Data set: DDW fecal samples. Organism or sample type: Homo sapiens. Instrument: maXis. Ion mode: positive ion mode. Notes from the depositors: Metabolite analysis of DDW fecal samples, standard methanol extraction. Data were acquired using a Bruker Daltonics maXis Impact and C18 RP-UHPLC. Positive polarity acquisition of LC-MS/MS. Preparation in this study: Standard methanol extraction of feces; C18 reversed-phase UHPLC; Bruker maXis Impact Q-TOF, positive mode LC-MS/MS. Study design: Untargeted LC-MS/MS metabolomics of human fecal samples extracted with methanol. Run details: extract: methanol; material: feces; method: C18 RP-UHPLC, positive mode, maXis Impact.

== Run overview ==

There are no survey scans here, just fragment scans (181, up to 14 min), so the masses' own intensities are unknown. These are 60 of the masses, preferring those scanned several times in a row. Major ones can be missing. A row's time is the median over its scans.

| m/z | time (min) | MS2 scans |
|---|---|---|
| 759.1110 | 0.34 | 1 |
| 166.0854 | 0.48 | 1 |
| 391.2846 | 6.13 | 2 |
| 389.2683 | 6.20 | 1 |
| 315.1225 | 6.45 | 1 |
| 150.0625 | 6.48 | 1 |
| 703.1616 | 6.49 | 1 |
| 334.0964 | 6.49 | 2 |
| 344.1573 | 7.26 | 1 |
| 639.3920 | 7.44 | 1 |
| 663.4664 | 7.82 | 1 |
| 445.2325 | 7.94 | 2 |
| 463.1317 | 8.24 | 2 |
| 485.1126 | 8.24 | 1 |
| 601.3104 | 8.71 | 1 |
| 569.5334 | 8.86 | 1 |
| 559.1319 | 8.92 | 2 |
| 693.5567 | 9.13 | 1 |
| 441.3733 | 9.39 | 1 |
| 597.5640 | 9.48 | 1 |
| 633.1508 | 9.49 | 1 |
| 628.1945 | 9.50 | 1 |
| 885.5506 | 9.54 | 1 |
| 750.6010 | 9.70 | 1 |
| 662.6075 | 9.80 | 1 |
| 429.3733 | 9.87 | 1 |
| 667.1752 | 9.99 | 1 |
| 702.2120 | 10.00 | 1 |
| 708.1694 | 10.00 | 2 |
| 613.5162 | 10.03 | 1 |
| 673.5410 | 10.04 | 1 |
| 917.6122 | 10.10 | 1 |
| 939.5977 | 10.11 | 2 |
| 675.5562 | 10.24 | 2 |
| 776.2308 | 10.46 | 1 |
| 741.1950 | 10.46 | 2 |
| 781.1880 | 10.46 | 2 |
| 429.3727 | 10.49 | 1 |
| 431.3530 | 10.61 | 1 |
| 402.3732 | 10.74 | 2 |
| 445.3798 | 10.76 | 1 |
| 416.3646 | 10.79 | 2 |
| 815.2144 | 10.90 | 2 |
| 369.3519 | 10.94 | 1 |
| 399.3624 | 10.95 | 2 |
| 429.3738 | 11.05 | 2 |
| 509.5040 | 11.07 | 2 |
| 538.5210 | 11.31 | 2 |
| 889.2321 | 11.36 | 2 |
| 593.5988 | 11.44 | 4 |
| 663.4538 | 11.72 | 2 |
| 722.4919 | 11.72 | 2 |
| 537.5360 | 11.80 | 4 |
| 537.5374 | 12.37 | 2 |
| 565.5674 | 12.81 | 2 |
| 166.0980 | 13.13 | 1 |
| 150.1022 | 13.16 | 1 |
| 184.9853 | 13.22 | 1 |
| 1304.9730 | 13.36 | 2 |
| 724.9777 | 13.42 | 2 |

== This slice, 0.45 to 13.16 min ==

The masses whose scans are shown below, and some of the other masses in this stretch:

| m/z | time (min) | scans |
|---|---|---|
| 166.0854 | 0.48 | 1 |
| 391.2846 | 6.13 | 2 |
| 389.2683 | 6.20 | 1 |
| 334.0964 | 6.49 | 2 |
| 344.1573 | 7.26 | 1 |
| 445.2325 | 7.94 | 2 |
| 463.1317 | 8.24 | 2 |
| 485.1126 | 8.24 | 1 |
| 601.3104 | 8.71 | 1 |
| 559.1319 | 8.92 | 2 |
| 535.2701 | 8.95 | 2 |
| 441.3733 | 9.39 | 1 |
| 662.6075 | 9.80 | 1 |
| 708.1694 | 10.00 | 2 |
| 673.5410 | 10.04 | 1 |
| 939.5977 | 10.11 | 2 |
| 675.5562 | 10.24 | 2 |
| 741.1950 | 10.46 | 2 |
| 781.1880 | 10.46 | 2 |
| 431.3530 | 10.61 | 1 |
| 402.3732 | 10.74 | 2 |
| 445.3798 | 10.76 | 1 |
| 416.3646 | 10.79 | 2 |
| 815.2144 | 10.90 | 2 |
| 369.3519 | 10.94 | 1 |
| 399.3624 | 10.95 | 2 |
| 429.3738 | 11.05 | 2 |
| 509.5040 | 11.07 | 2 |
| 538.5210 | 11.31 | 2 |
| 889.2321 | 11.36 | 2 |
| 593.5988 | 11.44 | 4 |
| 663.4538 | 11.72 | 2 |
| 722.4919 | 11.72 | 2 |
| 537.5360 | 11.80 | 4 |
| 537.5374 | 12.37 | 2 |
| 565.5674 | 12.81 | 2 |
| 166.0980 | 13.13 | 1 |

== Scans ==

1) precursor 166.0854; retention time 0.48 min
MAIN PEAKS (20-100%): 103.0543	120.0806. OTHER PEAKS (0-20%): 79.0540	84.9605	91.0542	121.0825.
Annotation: Best structure, with high confidence: Phenylalanine, NC(Cc1ccccc1)C(=O)O (C9H11NO2, [M+H]+). (p = 0.93). Class: Carboxylic acids and derivatives.
Candidates for C9H11NO2 [M+H]+, with the chance of each: Phenylalanine, NC(Cc1ccccc1)C(=O)O, p=0.93; not listed, p=0.07
Assigned peaks: 79.0540: C6H7+ (piece *c1ccccc1); 91.0542: C7H7+ benzyl/tropylium; 103.0543: C8H7+; 120.0806: C8H10N+ phenylalanine immonium

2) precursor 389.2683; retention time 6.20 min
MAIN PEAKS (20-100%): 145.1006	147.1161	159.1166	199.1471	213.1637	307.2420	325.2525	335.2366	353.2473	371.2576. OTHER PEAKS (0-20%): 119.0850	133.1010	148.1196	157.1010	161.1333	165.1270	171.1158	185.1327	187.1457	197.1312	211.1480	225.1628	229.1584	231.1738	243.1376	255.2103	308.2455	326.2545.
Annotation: Ion formula C24H37O4+; adduct and structure open. (p = 1.00). Class: Steroids and steroid derivatives.
Assigned peaks: 119.0850: C9H11+; 133.1010: C10H13+; 145.1006: C11H13+; 147.1161: C11H15+; 157.1010: C12H13+; 159.1166: C12H15+; 161.1333: C12H17+; 165.1270: C11H17O+; 171.1158: C13H15+; 185.1327: C14H17+; 197.1312: C15H17+; 199.1471: C15H19+; 211.1480: C16H19+; 213.1637: C16H21+; 225.1628: C17H21+; 229.1584: C16H21O+; 231.1738: C16H23O+; 243.1376: C16H19O2+; 255.2103: C19H27+; 307.2420: C23H31+; 325.2525: C23H33O+; 335.2366: C24H31O+; 353.2473: C24H33O2+; 371.2576: C24H35O3+

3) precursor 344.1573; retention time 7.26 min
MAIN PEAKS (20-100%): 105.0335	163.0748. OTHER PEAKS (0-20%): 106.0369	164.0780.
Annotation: No confident match or formula.

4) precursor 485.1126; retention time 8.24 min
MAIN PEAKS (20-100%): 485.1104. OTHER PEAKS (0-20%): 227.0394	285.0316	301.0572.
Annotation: Ion formula C23H21F3N2NaO3S+; adduct and structure open. Another ion of the same compound would help confirm this. (p = 0.90)

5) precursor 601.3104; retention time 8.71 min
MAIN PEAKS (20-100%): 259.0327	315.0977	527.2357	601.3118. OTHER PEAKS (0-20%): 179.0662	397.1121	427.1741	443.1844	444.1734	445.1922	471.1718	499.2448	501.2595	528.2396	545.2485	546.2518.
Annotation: Likely formula C28H51O10P ([M+Na]+, ion C28H51NaO10P+). (p = 0.82).
Assigned peaks: 259.0327: C8H13NaO6P+; 427.1741: C17H32O10P+; 527.2357: C24H41NaO9P+; 545.2485: C24H43NaO10P+; 601.3118: precursor

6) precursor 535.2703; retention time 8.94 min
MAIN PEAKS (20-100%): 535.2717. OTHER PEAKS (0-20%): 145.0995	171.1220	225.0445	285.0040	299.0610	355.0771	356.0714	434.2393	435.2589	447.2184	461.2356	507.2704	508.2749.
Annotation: Reads as siloxane background ion. A better scan would help confirm this. (p = 0.93)

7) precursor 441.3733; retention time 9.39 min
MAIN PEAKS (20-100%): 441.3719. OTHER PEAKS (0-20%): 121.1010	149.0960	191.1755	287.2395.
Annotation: Ion formula C30H49O2+; adduct and structure open. (p = 0.98).
Candidates, with the chance of each: C=C(C)C1CCC2(C)CCC3(C)C(CCC4C5(C)CC(O)C(=O)C(C)(C)C5CCC43C)C12 as [M+H]+, p=0.22; CC1(CO)CCC2(C)CCC3(C)C(=CC(O)C4C5(C)CCC(O)C(C)(C)C5CCC43C)C2C1 as [M+H-H2O]+, p=0.09; CC1(C)C=C2C3CCC4C5(C)CC(=O)C(O)C(C)(C)C5CCC4(C)C3(C)CCC2(C)CC1 as [M+H]+, p=0.05; not listed, p=0.64
Assigned peaks: 121.1010: C9H13+; 149.0960: C10H13O+; 441.3719: precursor

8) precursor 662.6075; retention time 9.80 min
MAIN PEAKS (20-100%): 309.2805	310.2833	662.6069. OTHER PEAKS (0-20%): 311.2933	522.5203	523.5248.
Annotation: Tentatively dimethyl-bis[2-[(Z)-octadec-9-enoyl]oxyethyl]azanium, CCCCCCCCC=CCCCCCCCC(=O)OCC[N+](C)(C)CCOC(=O)CCCCCCCC=CCCCCCCCC or a related isomer (C42H80NO4, [M]+). (p = 0.67).
Assigned peaks: 309.2805: C20H37O2+; 311.2933: C20H39O2+; 662.6069: precursor

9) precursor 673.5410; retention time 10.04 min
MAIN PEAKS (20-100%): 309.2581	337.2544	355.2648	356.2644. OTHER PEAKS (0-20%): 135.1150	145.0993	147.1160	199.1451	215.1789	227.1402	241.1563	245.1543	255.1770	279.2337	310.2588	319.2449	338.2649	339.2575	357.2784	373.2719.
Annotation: Likely formula C42H72O6 ([M+H]+, ion C42H73O6+). (p = 0.95). Class: Steroids and steroid derivatives.
Candidates for C42H72O6 [M+H]+, with the chance of each: CCCCCCC(O)CCCCCCCCCCC(=O)OC1CCC2(C)C(CCC3C2CC(=O)C2(C)C(C(C)CCC(=O)O)CCC32)C1 (in silico), p=0.09; CCCCCCCCC=CCCCCCCCC(=O)OC1CCC2(C)C(C1)CC(O)C1C2CC(O)C2(C)C(C(C)CCC(=O)O)CCC12, p=0.07; not listed, p=0.84
Assigned peaks: 147.1160: C11H15+; 215.1789: C16H23+; 245.1543: C16H21O2+; 279.2337: C18H31O2+; 309.2581: C23H33+; 337.2544: C24H33O+; 355.2648: C24H35O2+; 357.2784: C24H37O2+; 373.2719: C24H37O3+

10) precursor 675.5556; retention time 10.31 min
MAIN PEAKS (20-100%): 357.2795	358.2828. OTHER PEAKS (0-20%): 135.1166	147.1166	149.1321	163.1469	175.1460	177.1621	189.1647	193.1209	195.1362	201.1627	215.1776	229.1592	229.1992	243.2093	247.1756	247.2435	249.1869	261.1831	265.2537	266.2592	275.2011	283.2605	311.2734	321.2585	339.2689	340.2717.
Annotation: Ion formula C42H75O6+; adduct and structure open. (p = 0.90). Class: Steroids and steroid derivatives.
Assigned peaks: 135.1166: C10H15+; 147.1166: C11H15+; 149.1321: C11H17+; 189.1647: C14H21+; 201.1627: C15H21+; 243.2093: C18H27+; 247.2435: C18H31+; 265.2537: C18H33O+; 275.2011: C18H27O2+; 339.2689: C24H35O+; 357.2795: C24H37O2+

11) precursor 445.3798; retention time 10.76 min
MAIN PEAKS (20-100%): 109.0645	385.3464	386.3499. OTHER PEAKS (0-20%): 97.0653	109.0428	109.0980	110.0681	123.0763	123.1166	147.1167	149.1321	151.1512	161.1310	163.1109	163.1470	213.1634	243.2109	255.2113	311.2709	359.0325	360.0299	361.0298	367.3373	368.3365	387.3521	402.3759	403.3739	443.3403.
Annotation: Candidate ion formulas, none certain: C28H49N2O2+ 0.57. If right, neutral C28H48N2O2, [M+H]+. Under C28H49N2O2+: assigned ions: 402.3759 C27H48NO+, 385.3464 C27H45O+, 367.3373 C27H43+, 149.1321 C11H17+, 147.1167 C11H15+, 109.0645 C7H9O+, 97.0653 C6H9O+.

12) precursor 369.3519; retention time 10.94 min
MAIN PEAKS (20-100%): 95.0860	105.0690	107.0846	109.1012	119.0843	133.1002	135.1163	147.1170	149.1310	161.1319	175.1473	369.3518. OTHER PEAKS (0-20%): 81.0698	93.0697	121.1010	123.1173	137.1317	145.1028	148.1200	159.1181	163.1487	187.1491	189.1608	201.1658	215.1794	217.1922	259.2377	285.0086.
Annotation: Ion formula C27H45+; adduct and structure open. (p = 1.00). Class: Steroids and steroid derivatives.
Assigned peaks: 81.0698: C6H9+; 93.0697: C7H9+; 95.0860: C7H11+; 105.0690: C8H9+; 107.0846: C8H11+; 109.1012: C8H13+; 121.1010: C9H13+; 123.1173: C9H15+; 133.1002: C10H13+; 135.1163: C10H15+; 137.1317: C10H17+; 147.1170: C11H15+; 161.1319: C12H17+; 163.1487: C12H19+; 175.1473: C13H19+; 187.1491: C14H19+; 215.1794: C16H23+; 369.3518: precursor

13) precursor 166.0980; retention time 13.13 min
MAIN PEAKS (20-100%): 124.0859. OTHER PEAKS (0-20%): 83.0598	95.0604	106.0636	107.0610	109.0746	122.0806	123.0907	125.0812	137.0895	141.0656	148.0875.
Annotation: Likely formula C8H11N3O ([M+H]+, ion C8H12N3O+). (p = 0.98).
Assigned peaks: 83.0598: C4H7N2+; 95.0604: C5H7N2+; 107.0610: C6H7N2+; 123.0907: C7H11N2+; 124.0859: C6H10N3+; 148.0875: C8H10N3+

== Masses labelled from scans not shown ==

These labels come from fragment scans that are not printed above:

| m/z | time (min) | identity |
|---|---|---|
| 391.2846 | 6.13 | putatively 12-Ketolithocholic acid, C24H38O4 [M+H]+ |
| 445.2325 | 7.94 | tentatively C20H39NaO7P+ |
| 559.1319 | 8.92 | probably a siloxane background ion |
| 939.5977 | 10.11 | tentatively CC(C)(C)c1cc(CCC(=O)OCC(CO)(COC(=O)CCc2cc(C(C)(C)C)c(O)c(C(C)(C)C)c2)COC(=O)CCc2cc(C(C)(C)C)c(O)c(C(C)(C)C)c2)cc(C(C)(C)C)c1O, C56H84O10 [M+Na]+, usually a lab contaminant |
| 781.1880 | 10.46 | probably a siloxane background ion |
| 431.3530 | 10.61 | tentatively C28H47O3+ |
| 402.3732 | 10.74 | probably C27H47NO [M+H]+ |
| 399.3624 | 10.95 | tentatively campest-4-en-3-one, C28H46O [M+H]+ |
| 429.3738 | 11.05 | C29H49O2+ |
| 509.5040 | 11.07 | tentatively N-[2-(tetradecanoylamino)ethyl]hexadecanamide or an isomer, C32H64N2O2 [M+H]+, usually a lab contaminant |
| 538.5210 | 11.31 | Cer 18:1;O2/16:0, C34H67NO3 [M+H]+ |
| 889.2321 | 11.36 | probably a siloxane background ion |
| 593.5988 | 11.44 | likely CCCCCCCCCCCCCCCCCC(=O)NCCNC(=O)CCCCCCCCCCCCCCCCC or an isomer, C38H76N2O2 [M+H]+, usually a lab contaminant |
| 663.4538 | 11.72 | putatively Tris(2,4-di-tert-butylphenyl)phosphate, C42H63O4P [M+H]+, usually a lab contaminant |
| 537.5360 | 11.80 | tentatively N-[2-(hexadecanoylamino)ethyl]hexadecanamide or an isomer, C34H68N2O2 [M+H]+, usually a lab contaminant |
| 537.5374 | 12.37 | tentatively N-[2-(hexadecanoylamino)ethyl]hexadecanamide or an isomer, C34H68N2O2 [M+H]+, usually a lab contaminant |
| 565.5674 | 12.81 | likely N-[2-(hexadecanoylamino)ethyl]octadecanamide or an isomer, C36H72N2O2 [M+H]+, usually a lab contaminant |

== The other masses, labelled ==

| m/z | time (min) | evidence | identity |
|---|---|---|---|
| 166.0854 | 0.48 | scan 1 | Phenylalanine, C9H11NO2 [M+H]+ |
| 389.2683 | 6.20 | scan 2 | C24H37O4+ |
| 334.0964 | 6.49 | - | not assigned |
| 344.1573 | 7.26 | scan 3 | not assigned |
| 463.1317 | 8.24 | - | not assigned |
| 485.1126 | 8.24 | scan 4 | probably C23H21F3N2NaO3S+ |
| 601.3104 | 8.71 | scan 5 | probably C28H51O10P [M+Na]+ |
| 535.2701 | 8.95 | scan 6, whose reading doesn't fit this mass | not assigned |
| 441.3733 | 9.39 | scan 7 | C30H49O2+ |
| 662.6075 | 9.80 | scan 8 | tentatively dimethyl-bis[2-[(Z)-octadec-9-enoyl]oxyethyl]azanium or an isomer, C42H80NO4 [M]+, usually a lab contaminant |
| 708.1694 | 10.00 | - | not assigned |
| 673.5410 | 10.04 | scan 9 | probably C42H72O6 [M+H]+ |
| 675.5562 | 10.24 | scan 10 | C42H75O6+ |
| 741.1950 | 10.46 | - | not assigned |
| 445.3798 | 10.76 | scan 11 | not assigned |
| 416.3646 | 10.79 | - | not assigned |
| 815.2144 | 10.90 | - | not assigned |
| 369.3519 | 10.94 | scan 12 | C27H45+ |
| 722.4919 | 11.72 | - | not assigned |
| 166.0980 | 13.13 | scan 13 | probably C8H11N3O [M+H]+ |